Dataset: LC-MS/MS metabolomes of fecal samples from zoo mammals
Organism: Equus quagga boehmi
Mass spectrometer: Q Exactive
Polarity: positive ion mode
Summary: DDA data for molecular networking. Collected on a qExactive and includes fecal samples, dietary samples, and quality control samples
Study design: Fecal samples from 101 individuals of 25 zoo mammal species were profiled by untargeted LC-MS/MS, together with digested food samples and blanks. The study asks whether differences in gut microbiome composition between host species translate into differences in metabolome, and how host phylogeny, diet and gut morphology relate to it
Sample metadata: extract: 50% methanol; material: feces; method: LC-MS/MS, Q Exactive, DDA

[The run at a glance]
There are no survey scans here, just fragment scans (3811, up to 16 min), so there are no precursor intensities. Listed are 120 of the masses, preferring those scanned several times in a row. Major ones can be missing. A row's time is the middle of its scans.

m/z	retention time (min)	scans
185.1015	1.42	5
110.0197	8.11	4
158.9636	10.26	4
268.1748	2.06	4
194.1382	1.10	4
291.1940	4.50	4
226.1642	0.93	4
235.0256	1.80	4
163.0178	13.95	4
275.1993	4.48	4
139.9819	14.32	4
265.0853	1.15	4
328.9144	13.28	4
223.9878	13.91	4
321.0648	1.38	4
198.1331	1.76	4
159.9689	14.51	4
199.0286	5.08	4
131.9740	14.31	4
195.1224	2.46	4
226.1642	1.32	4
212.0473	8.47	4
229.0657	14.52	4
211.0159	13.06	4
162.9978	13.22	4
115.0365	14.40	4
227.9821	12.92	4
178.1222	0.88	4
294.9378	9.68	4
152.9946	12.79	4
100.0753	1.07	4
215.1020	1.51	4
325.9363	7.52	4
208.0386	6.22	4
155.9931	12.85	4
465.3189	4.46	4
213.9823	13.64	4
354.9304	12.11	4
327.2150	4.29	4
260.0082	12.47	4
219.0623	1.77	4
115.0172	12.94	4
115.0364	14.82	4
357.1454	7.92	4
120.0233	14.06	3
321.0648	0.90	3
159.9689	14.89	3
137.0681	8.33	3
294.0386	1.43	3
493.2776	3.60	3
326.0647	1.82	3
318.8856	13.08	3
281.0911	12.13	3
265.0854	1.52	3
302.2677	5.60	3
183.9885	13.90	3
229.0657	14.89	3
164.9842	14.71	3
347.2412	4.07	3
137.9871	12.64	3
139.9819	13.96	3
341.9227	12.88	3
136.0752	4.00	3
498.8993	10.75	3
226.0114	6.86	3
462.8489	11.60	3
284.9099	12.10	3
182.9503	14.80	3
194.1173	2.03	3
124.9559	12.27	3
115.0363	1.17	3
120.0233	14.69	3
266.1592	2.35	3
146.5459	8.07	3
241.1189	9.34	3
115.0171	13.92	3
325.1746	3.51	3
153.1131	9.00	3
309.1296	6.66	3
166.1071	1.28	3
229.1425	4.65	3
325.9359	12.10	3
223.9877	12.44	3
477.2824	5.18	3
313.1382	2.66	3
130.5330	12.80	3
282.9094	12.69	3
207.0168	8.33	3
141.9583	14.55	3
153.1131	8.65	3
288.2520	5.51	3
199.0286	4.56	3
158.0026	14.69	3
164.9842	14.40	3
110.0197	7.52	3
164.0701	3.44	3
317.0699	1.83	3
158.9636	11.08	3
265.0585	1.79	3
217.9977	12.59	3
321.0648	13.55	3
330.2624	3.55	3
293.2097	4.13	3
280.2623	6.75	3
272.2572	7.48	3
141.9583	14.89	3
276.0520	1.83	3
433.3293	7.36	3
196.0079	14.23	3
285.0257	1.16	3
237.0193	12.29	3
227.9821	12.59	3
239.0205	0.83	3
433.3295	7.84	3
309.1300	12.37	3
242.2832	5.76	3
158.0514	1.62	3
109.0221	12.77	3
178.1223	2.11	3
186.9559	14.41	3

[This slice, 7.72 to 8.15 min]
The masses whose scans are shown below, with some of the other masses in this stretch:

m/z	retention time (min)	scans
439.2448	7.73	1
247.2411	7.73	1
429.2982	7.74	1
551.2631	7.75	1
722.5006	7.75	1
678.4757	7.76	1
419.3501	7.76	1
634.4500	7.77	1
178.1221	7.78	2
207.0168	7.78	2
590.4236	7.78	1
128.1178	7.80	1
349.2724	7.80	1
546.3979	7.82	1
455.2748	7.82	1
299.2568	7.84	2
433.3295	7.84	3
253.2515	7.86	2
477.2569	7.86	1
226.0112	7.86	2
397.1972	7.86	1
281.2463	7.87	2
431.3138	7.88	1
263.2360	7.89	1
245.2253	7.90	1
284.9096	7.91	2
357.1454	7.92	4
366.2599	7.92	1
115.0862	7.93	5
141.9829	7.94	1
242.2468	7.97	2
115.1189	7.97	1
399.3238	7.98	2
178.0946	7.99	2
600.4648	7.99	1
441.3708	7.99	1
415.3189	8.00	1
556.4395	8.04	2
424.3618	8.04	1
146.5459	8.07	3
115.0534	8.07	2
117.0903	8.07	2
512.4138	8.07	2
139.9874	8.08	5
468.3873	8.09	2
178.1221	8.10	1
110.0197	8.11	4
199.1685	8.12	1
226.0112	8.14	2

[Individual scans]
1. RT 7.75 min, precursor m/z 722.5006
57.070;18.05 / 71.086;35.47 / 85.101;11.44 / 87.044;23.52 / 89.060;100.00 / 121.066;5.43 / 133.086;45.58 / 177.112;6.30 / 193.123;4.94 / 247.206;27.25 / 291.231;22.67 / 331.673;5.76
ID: [M+NH4]+ of C37H68O12; a weak lead is CCCCCCCCCc1ccc(OCCOCCOCCOCCOCCOCCOCCOCCOCCOCCOCCO)cc1 or something close to it. Confidence 0.52. Likely class: Phenol ethers.
Chance of each structure for C37H68O12 [M+NH4]+: CCCCCCCCCc1ccc(OCCOCCOCCOCCOCCOCCOCCOCCOCCOCCOCCO)cc1 (0.37) | CCCCCCC(C)(C)c1ccc(OCCOCCOCCOCCOCCOCCOCCOCCOCCOCCOCCO)cc1 (0.11) | CCC(C)CCC(CC)c1ccc(OCCOCCOCCOCCOCCOCCOCCOCCOCCOCCOCCO)cc1 (0.06) | none of these (0.46)
Peak assignments: 57.070: C4H9+ | 71.086: C5H11+ | 85.101: C6H13+ | 87.044: C4H7O2+ | 89.060: C4H9O2+ | 121.066: C8H9O+ | 133.086: C6H13O3+ | 177.112: C8H17O4+ | 193.123: C12H17O2+ | 247.206: C17H27O+ | 291.231: C19H31O2+

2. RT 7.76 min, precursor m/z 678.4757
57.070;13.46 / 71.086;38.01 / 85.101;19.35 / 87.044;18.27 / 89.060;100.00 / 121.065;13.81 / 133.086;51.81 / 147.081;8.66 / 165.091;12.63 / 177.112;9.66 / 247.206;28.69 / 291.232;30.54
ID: Ion C35H68NO11+, likely [M+NH4]+ of C35H64O11; structure open. Confidence 0.99. Likely class: Phenol ethers.
Chance of each structure for C35H64O11 [M+NH4]+: CCCCCCCCCc1ccc(OCCOCCOCCOCCOCCOCCOCCOCCOCCOCCO)cc1 (0.29) | CCCCCCC(C)(C)c1ccc(OCCOCCOCCOCCOCCOCCOCCOCCOCCOCCO)cc1 (0.14) | CC(C)C(C)CC(C)(C)c1ccc(OCCOCCOCCOCCOCCOCCOCCOCCOCCOCCO)cc1 (0.06) | CC(C)CCCCCCc1ccc(OCCOCCOCCOCCOCCOCCOCCOCCOCCOCCO)cc1 (0.03) | none of these (0.48)
Peak assignments: 57.070: C4H9+ | 71.086: C5H11+ | 85.101: C6H13+ | 87.044: C4H7O2+ | 89.060: C4H9O2+ | 121.065: C8H9O+ | 133.086: C6H13O3+ | 147.081: C10H11O+ | 165.091: C10H13O2+ | 177.112: C8H17O4+ | 247.206: C17H27O+ | 291.232: C19H31O2+

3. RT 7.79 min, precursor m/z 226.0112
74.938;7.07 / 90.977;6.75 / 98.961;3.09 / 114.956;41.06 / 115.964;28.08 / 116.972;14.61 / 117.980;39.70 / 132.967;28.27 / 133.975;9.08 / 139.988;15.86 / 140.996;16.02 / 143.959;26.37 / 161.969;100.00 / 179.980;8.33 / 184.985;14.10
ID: Reads as inorganic or metal-containing ion. Confidence 0.80.

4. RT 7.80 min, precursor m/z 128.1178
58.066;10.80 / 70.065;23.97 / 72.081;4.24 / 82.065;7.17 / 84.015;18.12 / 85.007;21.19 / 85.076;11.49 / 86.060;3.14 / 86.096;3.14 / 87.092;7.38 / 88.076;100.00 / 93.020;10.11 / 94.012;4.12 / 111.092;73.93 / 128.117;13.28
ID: Ion formula C6H14N3+; adduct and structure open. Some main peaks are unassigned, so the spectrum may be mixed.

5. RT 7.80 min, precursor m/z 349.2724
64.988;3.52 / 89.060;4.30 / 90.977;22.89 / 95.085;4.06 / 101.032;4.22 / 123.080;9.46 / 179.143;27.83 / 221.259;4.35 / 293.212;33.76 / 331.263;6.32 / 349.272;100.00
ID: Ion C22H37O3+, likely [M+H]+ of C22H36O3; structure open. Confidence 0.78.
Chance of each structure for C22H36O3 [M+H]+: 12,15-Epoxy-13,14-dimethyleicosa-10,12,14-trienoic acid, CCCCCc1oc(C=CCCCCCCCCC(=O)O)c(C)c1C (0.38) | none of these (0.62)
Peak assignments: 95.085: C7H11+ | 123.080: C8H11O+ | 179.143: C12H19O+ | 293.212: C18H29O3+ (loss of C4H8) | 331.263: C22H35O2+ (loss of H2O) | 349.272: precursor

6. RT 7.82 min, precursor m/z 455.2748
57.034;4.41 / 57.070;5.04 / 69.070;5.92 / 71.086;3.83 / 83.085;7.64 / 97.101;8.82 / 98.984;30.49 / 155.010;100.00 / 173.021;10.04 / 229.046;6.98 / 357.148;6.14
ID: A weak lead: LPG O-15:1, C21H43O8P, [M+H]+. Confidence 0.51.
Peak assignments: 57.034: C3H5O+ | 57.070: C4H9+ | 69.070: C5H9+ | 83.085: C6H11+ | 97.101: C7H13+ | 98.984: H4O4P+ | 155.010: C3H8O5P+ | 173.021: C3H10O6P+ | 229.046: C6H14O7P+

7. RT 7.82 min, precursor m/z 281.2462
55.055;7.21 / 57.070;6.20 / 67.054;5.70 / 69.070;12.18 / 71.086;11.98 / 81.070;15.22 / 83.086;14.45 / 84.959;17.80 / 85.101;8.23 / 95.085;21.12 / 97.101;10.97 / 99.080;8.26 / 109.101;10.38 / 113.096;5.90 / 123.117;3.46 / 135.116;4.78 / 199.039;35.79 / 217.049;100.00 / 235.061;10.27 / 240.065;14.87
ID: Ion formula C18H33O2+; adduct and structure open. Some main peaks are unassigned, so the spectrum may be mixed.

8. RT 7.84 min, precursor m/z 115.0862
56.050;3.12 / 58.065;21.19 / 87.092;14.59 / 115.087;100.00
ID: Ion C5H11N2O+, likely [M+H]+ of C5H10N2O; structure open. Confidence 0.90.
Chance of each structure for C5H10N2O [M+H]+: 1,3-Dimethyl-2-imidazolidinone, CN1CCN(C)C1=O (0.34) | 1-methylpiperazin-2-one, CN1CCNCC1=O (0.07) | none of these (0.59)
Peak assignments: 56.050: C3H6N+ (loss of C2H5NO) | 58.065: C3H8N+ (loss of C2H3NO) | 87.092: C4H11N2+ (loss of CO) | 115.087: precursor

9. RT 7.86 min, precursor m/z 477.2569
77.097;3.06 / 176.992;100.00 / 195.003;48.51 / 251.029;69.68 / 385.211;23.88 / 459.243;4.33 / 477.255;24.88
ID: Elutes with scan 6, and the two masses fit one molecule, C21H43O8P, as [M+H]+ there and [M+Na]+ here. A weak lead: LPG O-15:1, C21H43O8P, [M+Na]+. Confidence 0.60.
Peak assignments: 176.992: C3H7NaO5P+ | 195.003: C3H9NaO6P+ | 251.029: C6H13NaO7P+ | 385.211: C18H35NaO5P+ (loss of C3H8O3) | 477.255: precursor

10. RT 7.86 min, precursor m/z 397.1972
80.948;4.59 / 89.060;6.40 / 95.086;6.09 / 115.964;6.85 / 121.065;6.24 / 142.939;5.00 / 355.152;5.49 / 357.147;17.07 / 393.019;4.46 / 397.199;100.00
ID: Tentative composition C22H30NaO5+.

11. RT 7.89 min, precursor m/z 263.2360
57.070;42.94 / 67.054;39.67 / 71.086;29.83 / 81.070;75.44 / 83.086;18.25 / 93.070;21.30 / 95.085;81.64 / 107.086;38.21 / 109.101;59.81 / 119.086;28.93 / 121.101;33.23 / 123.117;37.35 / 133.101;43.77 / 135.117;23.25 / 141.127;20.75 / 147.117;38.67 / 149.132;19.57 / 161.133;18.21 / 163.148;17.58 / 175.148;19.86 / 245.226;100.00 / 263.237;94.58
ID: Ion formula C18H31O+; adduct and structure open. Confidence 1.00. Likely class: Fatty Acyls.
Peak assignments: 57.070: C4H9+ | 67.054: C5H7+ | 71.086: C5H11+ | 81.070: C6H9+ | 83.086: C6H11+ | 93.070: C7H9+ | 95.085: C7H11+ | 107.086: C8H11+ | 109.101: C8H13+ | 119.086: C9H11+ | 121.101: C9H13+ | 123.117: C9H15+ | 133.101: C10H13+ | 135.117: C10H15+ | 141.127: C9H17O+ | 147.117: C11H15+ | 149.132: C11H17+ | 161.133: C12H17+ | 163.148: C12H19+ | 175.148: C13H19+ (loss of C5H12O) | 245.226: C18H29+ (loss of H2O) | 263.237: precursor

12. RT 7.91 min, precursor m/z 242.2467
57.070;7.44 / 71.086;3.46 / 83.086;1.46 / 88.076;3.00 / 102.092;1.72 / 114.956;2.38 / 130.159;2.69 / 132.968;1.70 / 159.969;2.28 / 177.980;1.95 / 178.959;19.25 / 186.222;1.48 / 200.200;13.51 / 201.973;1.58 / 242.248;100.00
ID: Ion C15H32NO+, likely [M+H]+ of C15H31NO; structure open. Confidence 0.94. Likely class: Fatty Acyls.
Peak assignments: 57.070: C4H9+ | 71.086: C5H11+ | 83.086: C6H11+ | 88.076: C4H10NO+ | 102.092: C5H12NO+ | 130.159: C8H20N+ | 186.222: C12H28N+ (loss of C3H4O) | 200.200: C12H26NO+ (loss of C3H6) | 242.248: precursor

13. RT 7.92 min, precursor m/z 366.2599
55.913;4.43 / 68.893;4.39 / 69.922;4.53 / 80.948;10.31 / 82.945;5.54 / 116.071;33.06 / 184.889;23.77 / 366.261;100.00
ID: Tentative composition C19H37NNaO4+. Another ion of the same compound would help confirm this.

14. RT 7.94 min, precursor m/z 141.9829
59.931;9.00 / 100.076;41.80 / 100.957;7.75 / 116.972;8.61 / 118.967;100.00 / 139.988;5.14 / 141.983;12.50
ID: Reads as inorganic or metal-containing ion. Confidence 0.80.

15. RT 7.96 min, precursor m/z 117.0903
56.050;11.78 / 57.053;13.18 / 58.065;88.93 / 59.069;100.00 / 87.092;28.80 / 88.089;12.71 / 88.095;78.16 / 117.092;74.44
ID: Tentative composition C6H13O2+. May be an in-source fragment.

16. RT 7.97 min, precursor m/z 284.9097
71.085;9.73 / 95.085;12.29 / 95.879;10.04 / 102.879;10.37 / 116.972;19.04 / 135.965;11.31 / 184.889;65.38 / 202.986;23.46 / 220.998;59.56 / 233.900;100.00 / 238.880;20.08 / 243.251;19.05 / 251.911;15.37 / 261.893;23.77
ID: Reads as inorganic or metal-containing ion. Confidence 0.80.

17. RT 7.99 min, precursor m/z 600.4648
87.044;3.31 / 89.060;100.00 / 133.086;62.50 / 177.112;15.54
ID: Likely Polidocanol, CCCCCCCCCCCCOCCOCCOCCOCCOCCOCCOCCOCCOCCO or a close isomer (C30H62O10, [M+NH4]+). Confidence 0.88. Likely class: Organooxygen compounds.
Peak assignments: 89.060: C4H9O2+ | 133.086: C6H13O3+ | 177.112: C8H17O4+

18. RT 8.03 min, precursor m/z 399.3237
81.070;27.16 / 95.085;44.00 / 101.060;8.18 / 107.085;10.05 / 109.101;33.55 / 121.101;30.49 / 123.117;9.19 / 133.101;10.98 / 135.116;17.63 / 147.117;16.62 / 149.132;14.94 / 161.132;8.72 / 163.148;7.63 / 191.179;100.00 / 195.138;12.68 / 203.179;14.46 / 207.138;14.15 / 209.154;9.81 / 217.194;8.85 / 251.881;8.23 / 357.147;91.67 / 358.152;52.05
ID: Ion formula C27H43O2+; adduct and structure open. Confidence 0.91. Likely class: Steroids and steroid derivatives. A better scan would help confirm this.
Peak assignments: 81.070: C6H9+ | 95.085: C7H11+ | 101.060: C5H9O2+ | 107.085: C8H11+ | 109.101: C8H13+ | 121.101: C9H13+ | 123.117: C9H15+ | 133.101: C10H13+ | 135.116: C10H15+ | 147.117: C11H15+ | 149.132: C11H17+ | 161.132: C12H17+ | 163.148: C12H19+ | 191.179: C14H23+ | 195.138: C12H19O2+ | 203.179: C15H23+ | 207.138: C13H19O2+ | 209.154: C13H21O2+ | 217.194: C16H25+

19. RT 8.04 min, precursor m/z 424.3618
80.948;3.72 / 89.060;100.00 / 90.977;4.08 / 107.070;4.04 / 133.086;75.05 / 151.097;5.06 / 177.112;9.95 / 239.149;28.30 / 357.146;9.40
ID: Likely Laureth-5, CCCCCCCCCCCCOCCOCCOCCOCCOCCO or a close isomer (C22H46O6, [M+NH4]+). Confidence 0.78. Likely class: Organooxygen compounds.
Peak assignments: 107.070: C4H11O3+ | 151.097: C6H15O4+ | 239.149: C10H23O6+

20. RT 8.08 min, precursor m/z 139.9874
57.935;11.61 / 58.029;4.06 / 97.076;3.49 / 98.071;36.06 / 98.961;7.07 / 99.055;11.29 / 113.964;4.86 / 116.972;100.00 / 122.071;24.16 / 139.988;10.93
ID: Reads as inorganic or metal-containing ion. A better scan would help confirm this. Confidence 0.78.

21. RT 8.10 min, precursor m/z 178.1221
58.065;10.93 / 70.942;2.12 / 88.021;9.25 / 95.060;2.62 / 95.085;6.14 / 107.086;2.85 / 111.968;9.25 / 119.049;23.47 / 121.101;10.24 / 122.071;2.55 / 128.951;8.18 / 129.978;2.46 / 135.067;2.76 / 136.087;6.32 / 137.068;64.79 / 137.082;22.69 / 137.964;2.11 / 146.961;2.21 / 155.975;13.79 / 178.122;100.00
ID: Tentative composition C11H16NO+.

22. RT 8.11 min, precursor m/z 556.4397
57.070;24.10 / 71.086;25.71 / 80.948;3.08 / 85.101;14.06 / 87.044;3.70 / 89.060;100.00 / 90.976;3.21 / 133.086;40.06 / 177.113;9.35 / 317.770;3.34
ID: Likely Octaethylene glycol monododecyl ether, CCCCCCCCCCCCOCCOCCOCCOCCOCCOCCOCCOCCO or a close isomer (C28H58O9, [M+NH4]+). Confidence 0.74. Likely class: Organooxygen compounds.
Peak assignments: 57.070: C4H9+ | 71.086: C5H11+ | 85.101: C6H13+ | 89.060: C4H9O2+ | 133.086: C6H13O3+ | 177.113: C8H17O4+

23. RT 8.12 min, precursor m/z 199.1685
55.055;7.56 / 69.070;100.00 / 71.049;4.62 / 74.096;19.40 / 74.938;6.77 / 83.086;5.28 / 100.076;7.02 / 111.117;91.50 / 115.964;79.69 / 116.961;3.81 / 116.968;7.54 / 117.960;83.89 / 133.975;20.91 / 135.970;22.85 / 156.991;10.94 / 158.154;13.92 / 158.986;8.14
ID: Ion formula C12H23O2+; adduct and structure open. Some main peaks are unassigned, so the spectrum may be mixed.

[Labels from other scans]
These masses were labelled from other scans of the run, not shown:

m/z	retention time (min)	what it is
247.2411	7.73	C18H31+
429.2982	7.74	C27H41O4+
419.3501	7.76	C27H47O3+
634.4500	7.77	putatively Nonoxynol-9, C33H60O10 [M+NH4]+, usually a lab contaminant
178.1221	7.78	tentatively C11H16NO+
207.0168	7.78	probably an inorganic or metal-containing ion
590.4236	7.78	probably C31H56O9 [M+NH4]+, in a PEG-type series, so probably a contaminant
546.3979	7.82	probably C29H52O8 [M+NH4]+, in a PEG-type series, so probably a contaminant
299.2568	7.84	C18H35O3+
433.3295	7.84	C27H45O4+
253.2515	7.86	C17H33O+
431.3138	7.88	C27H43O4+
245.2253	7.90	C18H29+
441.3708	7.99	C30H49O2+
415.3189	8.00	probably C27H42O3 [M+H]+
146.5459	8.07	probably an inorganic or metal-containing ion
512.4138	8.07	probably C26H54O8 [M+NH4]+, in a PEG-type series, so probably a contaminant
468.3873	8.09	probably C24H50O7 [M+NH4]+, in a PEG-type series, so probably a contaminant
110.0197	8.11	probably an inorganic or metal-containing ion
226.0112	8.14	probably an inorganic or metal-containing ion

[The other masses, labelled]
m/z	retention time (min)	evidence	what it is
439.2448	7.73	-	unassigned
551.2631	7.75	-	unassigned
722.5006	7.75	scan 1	tentatively CCCCCCCCCc1ccc(OCCOCCOCCOCCOCCOCCOCCOCCOCCOCCOCCO)cc1 or an isomer, C37H68O12 [M+NH4]+, usually a lab contaminant
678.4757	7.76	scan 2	probably C35H64O11 [M+NH4]+, in a PEG-type series, so probably a contaminant
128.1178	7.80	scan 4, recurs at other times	probably C6H14N3+ (the spectrum may be mixed) (perhaps background, or a peak's tail)
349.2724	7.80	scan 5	probably C22H36O3 [M+H]+
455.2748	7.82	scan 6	tentatively LPG O-15:1, C21H43O8P [M+H]+
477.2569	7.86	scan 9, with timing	probably [M+Na]+ of the molecule that gives 455.2748 (tentatively LPG O-15:1)
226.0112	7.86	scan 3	probably an inorganic or metal-containing ion
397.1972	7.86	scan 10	tentatively C22H30NaO5+
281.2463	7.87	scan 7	probably C18H33O2+ (the spectrum may be mixed)
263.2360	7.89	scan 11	C18H31O+
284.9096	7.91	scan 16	probably an inorganic or metal-containing ion
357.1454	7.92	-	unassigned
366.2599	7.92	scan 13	tentatively C19H37NNaO4+
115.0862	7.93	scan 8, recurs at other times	probably C5H10N2O [M+H]+ (perhaps background, or a peak's tail)
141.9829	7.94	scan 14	probably an inorganic or metal-containing ion
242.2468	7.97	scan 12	probably C15H31NO [M+H]+
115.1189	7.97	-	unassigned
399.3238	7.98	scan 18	probably C27H43O2+
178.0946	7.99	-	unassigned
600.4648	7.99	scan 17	likely Polidocanol or an isomer, C30H62O10 [M+NH4]+, usually a lab contaminant
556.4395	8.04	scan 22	likely Octaethylene glycol monododecyl ether or an isomer, C28H58O9 [M+NH4]+, usually a lab contaminant
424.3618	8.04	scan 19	likely Laureth-5 or an isomer, C22H46O6 [M+NH4]+, usually a lab contaminant
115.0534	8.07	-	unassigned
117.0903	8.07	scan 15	tentatively C6H13O2+
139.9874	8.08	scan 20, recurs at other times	probably an inorganic or metal-containing ion (perhaps background, or a peak's tail)
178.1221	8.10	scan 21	tentatively C11H16NO+
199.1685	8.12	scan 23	probably C12H23O2+ (the spectrum may be mixed)

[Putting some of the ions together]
- At 7.82 min, 2 masses probably come from one molecule, tentatively LPG O-15:1 (C21H43O8P): 455.2748 [M+H]+ and 477.2569 [M+Na]+.